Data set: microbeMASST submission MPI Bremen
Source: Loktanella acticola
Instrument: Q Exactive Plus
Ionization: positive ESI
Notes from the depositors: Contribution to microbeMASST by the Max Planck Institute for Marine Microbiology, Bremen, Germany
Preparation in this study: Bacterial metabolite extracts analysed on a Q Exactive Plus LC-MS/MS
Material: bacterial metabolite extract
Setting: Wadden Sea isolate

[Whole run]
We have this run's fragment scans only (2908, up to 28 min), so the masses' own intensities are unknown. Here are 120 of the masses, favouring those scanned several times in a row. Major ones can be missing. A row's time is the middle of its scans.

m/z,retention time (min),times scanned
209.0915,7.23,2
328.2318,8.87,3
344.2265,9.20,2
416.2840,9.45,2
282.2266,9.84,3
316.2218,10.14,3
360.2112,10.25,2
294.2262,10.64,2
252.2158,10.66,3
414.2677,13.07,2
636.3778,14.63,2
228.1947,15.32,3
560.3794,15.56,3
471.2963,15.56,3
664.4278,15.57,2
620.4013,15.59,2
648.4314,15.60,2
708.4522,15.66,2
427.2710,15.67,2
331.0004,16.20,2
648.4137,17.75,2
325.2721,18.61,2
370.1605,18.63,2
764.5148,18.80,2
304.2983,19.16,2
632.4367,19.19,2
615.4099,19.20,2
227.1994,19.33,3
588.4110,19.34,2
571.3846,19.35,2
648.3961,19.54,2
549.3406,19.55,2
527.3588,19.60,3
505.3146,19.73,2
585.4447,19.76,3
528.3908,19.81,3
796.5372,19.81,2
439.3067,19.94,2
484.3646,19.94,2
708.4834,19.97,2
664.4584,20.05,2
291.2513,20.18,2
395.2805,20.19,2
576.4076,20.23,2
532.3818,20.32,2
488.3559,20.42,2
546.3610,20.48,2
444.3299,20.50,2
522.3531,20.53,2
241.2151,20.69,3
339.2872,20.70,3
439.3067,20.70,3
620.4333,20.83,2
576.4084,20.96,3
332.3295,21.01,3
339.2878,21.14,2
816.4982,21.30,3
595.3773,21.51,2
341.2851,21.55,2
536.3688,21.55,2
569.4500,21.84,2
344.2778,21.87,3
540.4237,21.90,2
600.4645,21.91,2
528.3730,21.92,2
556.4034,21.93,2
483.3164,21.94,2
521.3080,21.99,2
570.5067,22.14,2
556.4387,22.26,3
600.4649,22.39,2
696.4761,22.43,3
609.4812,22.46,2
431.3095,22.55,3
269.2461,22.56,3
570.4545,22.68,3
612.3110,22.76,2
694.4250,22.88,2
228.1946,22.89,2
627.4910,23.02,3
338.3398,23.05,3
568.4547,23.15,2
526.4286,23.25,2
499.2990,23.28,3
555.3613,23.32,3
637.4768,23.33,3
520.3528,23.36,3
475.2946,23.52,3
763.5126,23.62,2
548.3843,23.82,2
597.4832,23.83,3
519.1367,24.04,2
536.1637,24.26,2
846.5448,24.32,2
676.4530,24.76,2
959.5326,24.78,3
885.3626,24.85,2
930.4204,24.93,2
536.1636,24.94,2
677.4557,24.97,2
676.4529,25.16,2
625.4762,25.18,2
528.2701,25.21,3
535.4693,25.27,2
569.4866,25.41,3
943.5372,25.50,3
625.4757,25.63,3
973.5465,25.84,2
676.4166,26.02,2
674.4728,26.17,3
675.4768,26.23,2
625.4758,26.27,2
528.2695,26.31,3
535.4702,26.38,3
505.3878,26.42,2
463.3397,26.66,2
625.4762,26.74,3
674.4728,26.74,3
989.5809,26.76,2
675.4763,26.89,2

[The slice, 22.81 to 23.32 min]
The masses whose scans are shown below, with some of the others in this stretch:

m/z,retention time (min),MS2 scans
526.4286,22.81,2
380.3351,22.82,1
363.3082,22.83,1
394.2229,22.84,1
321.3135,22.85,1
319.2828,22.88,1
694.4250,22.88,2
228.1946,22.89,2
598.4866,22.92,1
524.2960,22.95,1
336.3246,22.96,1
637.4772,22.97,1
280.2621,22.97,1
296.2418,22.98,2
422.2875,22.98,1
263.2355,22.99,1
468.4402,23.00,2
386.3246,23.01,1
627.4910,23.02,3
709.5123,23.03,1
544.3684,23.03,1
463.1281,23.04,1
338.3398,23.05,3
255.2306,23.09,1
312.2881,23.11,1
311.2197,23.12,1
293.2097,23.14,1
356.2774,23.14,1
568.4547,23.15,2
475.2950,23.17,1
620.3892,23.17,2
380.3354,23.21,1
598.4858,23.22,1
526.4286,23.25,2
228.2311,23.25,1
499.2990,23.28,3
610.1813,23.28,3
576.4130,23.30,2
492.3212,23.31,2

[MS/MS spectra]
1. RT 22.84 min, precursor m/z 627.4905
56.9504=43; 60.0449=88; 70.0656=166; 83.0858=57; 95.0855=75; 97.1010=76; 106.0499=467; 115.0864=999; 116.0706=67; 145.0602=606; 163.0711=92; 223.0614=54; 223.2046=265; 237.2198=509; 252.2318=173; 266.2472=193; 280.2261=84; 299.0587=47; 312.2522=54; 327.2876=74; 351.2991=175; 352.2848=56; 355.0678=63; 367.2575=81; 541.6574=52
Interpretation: C35H67N2O7+; most likely C35H66N2O7 as [M+H]+. No structure assigned. Class: Carboxylic acids and derivatives.
Candidates for C35H66N2O7 [M+H]+, with the chance of each:
NAGlySer 14:0/16:0, CCCCCCCCCCCCCC(=O)OC(CCCCCCCC)CCCCCCC(=O)NCC(=O)NC(CO)C(=O)O, p=9%
CC(C)CCCCCCCCCCC(=O)OC(CCCCCCCCCCC(C)C)CC(=O)NCC(=O)NC(CO)C(=O)O (in silico), p=5%
CCCCCCCCCCCCCC(=O)OC(CCCCCCCCCCCCC)CC(=O)NCC(=O)NC(CO)C(=O)O (in silico), p=3%
something else, p=83%
Peaks:
m/z 60.0449 C2H6NO+
m/z 70.0656 C4H8N+
m/z 83.0858 C6H11+
m/z 95.0855 C7H11+
m/z 97.1010 C7H13+
m/z 106.0499 C3H8NO3+
m/z 115.0864 C5H11N2O+
m/z 116.0706 C5H10NO2+
m/z 145.0602 C5H9N2O3+
m/z 163.0711 C5H11N2O4+
m/z 223.2046 C15H27O+
m/z 252.2318 C16H30NO+
m/z 266.2472 C17H32NO+
m/z 280.2261 C17H30NO2+
m/z 312.2522 C18H34NO3+
m/z 327.2876 C20H39O3+
m/z 351.2991 C21H39N2O2+
m/z 352.2848 C21H38NO3+
m/z 367.2575 C20H35N2O4+

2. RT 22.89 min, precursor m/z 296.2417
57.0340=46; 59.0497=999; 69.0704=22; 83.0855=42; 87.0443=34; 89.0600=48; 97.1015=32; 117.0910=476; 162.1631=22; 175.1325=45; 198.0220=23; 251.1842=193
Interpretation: C14H34NO5+; most likely C14H30O5 as [M+NH4]+. No structure assigned.
Candidates for C14H30O5 [M+NH4]+, with the chance of each:
CCOCC(C)OCC(C)OCC(C)OCC(C)O, p=27%
2-[2-[2-(2-ethoxypropoxy)propoxy]propoxy]propan-1-ol, CCOC(C)COC(C)COC(C)COC(C)CO, p=8%
CCOCCCOCCCOCCCOCCCO (in silico), p=3%
something else, p=62%
Peaks:
m/z 57.0340 C3H5O+
m/z 59.0497 C3H7O+
m/z 83.0855 C6H11+
m/z 89.0600 C4H9O2+
m/z 117.0910 C6H13O2+
m/z 251.1842 C12H27O5+ (loss of C2H7N)

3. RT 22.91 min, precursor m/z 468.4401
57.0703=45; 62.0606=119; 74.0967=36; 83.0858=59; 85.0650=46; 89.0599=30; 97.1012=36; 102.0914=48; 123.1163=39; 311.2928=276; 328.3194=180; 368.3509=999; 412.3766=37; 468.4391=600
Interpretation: [M+H]+ of C29H57NO3; probably CCCCCCCCCCCCCCCCCC(=O)OCCN1C(C)(C)CC(O)CC1(C)C or a near isomer. Class: Fatty Acyls.
Peaks:
m/z 57.0703 C4H9+
m/z 62.0606 C2H8NO+
m/z 83.0858 C6H11+
m/z 85.0650 C5H9O+
m/z 102.0914 C5H12NO+
m/z 311.2928 C20H39O2+
m/z 328.3194 C20H42NO2+
m/z 368.3509 C23H46NO2+
m/z 468.4391 precursor

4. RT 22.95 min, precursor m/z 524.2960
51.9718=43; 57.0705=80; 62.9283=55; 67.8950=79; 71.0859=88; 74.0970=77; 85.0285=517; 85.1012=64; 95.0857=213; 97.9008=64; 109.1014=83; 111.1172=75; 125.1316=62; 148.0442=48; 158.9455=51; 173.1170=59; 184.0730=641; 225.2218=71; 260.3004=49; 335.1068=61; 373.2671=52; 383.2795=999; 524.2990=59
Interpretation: Ion formula C24H47NO9P+; adduct and structure open. Class: Glycerophospholipids.
Peaks:
m/z 57.0705 C4H9+
m/z 71.0859 C5H11+
m/z 74.0970 C4H12N+
m/z 85.0285 C4H5O2+
m/z 85.1012 C6H13+
m/z 95.0857 C7H11+
m/z 109.1014 C8H13+
m/z 111.1172 C8H15+
m/z 125.1316 C9H17+
m/z 173.1170 C9H17O3+
m/z 184.0730 C5H15NO4P+
m/z 225.2218 C15H29O+
m/z 383.2795 C22H39O5+
m/z 524.2990 precursor

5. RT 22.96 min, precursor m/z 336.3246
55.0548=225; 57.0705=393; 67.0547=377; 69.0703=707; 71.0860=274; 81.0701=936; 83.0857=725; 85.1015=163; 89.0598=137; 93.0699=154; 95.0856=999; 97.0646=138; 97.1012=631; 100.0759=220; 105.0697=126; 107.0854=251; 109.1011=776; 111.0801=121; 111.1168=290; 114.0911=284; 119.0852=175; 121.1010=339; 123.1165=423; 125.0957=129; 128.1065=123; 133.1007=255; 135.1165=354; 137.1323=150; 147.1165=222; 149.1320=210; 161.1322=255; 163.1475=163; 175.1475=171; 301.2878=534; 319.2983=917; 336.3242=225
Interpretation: Ion formula C22H42NO+; adduct and structure open. May be an in-source fragment.
Peaks:
m/z 55.0548 C4H7+
m/z 57.0705 C4H9+
m/z 67.0547 C5H7+
m/z 69.0703 C5H9+
m/z 71.0860 C5H11+
m/z 81.0701 C6H9+
m/z 83.0857 C6H11+
m/z 85.1015 C6H13+
m/z 93.0699 C7H9+
m/z 95.0856 C7H11+
m/z 97.0646 C6H9O+
m/z 97.1012 C7H13+
m/z 100.0759 C5H10NO+
m/z 105.0697 C8H9+
m/z 107.0854 C8H11+
m/z 109.1011 C8H13+
m/z 111.0801 C7H11O+
m/z 111.1168 C8H15+
m/z 114.0911 C6H12NO+
m/z 119.0852 C9H11+
m/z 121.1010 C9H13+
m/z 123.1165 C9H15+
m/z 125.0957 C8H13O+
m/z 128.1065 C7H14NO+
m/z 133.1007 C10H13+
m/z 135.1165 C10H15+
m/z 137.1323 C10H17+
m/z 147.1165 C11H15+
m/z 149.1320 C11H17+
m/z 161.1322 C12H17+
m/z 163.1475 C12H19+
m/z 175.1475 C13H19+
m/z 301.2878 C22H37+ (loss of H2O + NH3)
m/z 319.2983 C22H39O+ (loss of NH3)
m/z 336.3242 precursor

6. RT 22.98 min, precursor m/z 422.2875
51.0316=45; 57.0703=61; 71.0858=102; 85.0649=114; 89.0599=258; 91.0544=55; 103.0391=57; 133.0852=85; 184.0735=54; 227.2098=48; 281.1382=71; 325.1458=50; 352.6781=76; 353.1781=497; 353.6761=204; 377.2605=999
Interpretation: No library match. No confident formula. By mass alone: 103.0391 C4H7O3+, 91.0544 C7H7+, 89.0599 C4H9O2+, 85.0649 C5H9O+, 71.0858 C5H11+, 57.0703 C4H9+. Possible markers: 89.0599 (polyethylene glycol unit).

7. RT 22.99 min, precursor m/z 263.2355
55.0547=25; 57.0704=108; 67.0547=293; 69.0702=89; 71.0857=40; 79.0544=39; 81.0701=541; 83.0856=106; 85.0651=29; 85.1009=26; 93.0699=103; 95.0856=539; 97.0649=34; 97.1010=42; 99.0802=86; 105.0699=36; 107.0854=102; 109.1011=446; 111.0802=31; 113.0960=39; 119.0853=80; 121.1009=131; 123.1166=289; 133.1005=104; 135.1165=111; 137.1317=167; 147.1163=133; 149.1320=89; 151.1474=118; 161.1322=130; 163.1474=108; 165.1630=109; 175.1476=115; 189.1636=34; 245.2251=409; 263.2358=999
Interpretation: Ion formula C18H31O+; adduct and structure open. Class: Fatty Acyls.
Peaks:
m/z 55.0547 C4H7+
m/z 57.0704 C4H9+
m/z 67.0547 C5H7+
m/z 69.0702 C5H9+
m/z 71.0857 C5H11+
m/z 79.0544 C6H7+
m/z 81.0701 C6H9+
m/z 83.0856 C6H11+
m/z 85.0651 C5H9O+
m/z 85.1009 C6H13+
m/z 93.0699 C7H9+
m/z 95.0856 C7H11+
m/z 97.0649 C6H9O+
m/z 97.1010 C7H13+
m/z 99.0802 C6H11O+
m/z 105.0699 C8H9+
m/z 107.0854 C8H11+
m/z 109.1011 C8H13+
m/z 111.0802 C7H11O+
m/z 113.0960 C7H13O+
m/z 119.0853 C9H11+
m/z 121.1009 C9H13+
m/z 123.1166 C9H15+
m/z 133.1005 C10H13+
m/z 135.1165 C10H15+
m/z 137.1317 C10H17+
m/z 147.1163 C11H15+
m/z 149.1320 C11H17+
m/z 151.1474 C11H19+
m/z 161.1322 C12H17+
m/z 163.1474 C12H19+
m/z 165.1630 C12H21+ (loss of C6H10O)
m/z 175.1476 C13H19+ (loss of C5H12O)
m/z 189.1636 C14H21+ (loss of C4H10O)
m/z 245.2251 C18H29+ (loss of H2O)
m/z 263.2358 precursor

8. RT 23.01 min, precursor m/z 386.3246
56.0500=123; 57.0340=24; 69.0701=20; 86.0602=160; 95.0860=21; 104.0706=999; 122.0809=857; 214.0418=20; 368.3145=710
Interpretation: Ion formula C22H44NO4+; adduct and structure open. Class: Fatty Acyls.
Peaks:
m/z 56.0500 C3H6N+
m/z 86.0602 C4H8NO+
m/z 104.0706 C4H10NO2+
m/z 122.0809 C4H12NO3+
m/z 368.3145 C22H42NO3+ (loss of H2O)

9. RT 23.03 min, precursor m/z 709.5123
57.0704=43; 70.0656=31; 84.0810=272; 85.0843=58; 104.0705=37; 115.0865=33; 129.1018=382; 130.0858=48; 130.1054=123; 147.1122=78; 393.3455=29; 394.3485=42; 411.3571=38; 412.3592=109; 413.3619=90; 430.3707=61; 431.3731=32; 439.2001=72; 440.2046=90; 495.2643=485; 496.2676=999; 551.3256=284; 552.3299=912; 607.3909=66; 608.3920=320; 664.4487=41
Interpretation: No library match. No confident formula. By mass alone: 147.1122 C6H15N2O2+, 129.1018 C6H13N2O+, 84.0810 C5H10N+. Possible markers: 84.0810 (lysine or pipecolate immonium).

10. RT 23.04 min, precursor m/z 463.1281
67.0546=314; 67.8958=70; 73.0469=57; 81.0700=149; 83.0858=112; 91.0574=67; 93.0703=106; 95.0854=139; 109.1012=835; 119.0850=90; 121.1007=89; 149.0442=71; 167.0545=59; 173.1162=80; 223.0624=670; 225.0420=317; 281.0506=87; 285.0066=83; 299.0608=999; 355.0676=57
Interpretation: Likely siloxane background ion.

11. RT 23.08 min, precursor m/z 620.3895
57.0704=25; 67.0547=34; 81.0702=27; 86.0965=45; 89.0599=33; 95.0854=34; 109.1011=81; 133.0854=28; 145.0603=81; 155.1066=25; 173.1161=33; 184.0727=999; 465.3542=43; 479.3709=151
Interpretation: Ion formula probably C31H59NO9P+.
Peaks:
m/z 86.0965 C5H12N+
m/z 109.1011 C8H13+
m/z 184.0727 C5H15NO4P+
m/z 479.3709 C29H51O5+

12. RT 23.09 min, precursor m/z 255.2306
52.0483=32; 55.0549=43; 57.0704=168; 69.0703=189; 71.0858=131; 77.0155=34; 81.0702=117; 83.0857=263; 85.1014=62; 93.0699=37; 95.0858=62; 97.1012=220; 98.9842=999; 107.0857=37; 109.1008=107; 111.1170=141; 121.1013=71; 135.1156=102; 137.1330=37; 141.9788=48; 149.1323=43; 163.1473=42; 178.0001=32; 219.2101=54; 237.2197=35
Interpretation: Ion formula C16H31O2+; adduct and structure open.
Peaks:
m/z 55.0549 C4H7+
m/z 57.0704 C4H9+
m/z 69.0703 C5H9+
m/z 71.0858 C5H11+
m/z 81.0702 C6H9+
m/z 83.0857 C6H11+
m/z 85.1014 C6H13+
m/z 95.0858 C7H11+
m/z 97.1012 C7H13+
m/z 109.1008 C8H13+
m/z 111.1170 C8H15+
m/z 121.1013 C9H13+
m/z 135.1156 C10H15+
m/z 219.2101 C16H27+ (loss of 2 H2O)

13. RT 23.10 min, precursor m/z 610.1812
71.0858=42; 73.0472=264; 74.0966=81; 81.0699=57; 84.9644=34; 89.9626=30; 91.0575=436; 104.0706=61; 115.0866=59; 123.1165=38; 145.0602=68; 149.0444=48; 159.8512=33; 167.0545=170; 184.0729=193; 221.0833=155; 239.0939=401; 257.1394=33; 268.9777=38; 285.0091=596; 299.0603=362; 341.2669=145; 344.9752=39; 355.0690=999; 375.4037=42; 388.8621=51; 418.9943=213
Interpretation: Likely siloxane background ion.

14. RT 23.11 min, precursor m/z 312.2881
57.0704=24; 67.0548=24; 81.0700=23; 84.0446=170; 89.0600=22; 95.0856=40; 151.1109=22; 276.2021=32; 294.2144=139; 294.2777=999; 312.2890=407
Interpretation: Ion formula C19H38NO2+; adduct and structure open.
Peaks:
m/z 84.0446 C4H6NO+
m/z 294.2777 C19H36NO+ (loss of H2O)
m/z 312.2890 precursor

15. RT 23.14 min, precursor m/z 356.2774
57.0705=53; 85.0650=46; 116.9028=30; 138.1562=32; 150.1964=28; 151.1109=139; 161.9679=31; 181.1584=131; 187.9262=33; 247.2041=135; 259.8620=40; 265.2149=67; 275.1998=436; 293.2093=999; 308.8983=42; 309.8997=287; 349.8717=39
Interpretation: Ion formula C20H38NO4+; adduct and structure open.

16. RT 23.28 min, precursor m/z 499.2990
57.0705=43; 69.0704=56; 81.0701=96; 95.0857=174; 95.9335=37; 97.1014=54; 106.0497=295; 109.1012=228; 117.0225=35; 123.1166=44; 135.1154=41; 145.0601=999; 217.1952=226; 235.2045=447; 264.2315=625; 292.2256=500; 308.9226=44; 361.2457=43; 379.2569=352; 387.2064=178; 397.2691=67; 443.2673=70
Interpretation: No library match. Tentative formulas, best first: C25H43N2O8+ 0.33. By mass alone: 145.0601 C5H9N2O3+, 109.1012 C8H13+, 106.0497 C3H8NO3+, 97.1014 C7H13+, 95.0857 C7H11+, 81.0701 C6H9+.

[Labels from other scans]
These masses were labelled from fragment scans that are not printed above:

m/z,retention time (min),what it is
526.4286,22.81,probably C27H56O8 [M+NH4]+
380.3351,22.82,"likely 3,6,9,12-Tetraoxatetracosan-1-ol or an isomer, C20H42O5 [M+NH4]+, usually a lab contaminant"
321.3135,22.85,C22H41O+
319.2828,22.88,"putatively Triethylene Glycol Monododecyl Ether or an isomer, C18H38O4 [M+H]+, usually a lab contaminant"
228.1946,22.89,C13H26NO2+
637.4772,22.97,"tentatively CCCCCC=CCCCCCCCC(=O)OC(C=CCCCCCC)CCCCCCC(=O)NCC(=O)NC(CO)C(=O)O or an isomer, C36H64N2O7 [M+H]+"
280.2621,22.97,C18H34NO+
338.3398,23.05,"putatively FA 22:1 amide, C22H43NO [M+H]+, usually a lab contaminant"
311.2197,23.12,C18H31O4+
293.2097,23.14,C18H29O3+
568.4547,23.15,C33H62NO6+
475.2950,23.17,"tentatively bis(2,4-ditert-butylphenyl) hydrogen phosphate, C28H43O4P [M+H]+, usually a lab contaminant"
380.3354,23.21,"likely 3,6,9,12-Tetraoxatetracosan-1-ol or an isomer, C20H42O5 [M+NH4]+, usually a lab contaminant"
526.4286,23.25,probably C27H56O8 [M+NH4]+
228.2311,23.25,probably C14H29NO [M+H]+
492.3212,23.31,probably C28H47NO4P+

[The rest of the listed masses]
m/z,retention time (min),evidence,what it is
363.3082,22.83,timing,"probably [M+H]+ of the molecule that gives 380.3351 (likely 3,6,9,12-Tetraoxatetracosan-1-ol or an isomer), usually a lab contaminant"
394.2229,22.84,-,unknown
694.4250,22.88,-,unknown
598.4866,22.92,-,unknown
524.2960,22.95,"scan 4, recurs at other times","C24H47NO9P+ (perhaps background, or a peak's tail)"
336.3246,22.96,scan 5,C22H42NO+
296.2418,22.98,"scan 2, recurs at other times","probably C14H30O5 [M+NH4]+ (perhaps background, or a peak's tail)"
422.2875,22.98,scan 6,unknown
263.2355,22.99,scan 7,C18H31O+
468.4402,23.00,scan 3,"likely CCCCCCCCCCCCCCCCCC(=O)OCCN1C(C)(C)CC(O)CC1(C)C or an isomer, C29H57NO3 [M+H]+, usually a lab contaminant"
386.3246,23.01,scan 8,C22H44NO4+
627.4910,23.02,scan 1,probably C35H66N2O7 [M+H]+
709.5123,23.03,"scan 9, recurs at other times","unknown (perhaps background, or a peak's tail)"
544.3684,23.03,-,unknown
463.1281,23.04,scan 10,probably a siloxane background ion
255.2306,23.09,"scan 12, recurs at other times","C16H31O2+ (perhaps background, or a peak's tail)"
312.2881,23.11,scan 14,C19H38NO2+
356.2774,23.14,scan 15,probably C20H38NO4+
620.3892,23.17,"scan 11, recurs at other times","tentatively C31H59NO9P+ (perhaps background, or a peak's tail)"
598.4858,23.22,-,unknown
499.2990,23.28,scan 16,unknown
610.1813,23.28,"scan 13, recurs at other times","probably a siloxane background ion (perhaps background, or a peak's tail)"
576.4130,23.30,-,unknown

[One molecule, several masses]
- At 22.82 min, 2 masses probably come from one molecule, likely 3,6,9,12-Tetraoxatetracosan-1-ol or an isomer (C20H42O5), usually a lab contaminant: 380.3351 [M+NH4]+ and 363.3082 [M+H]+.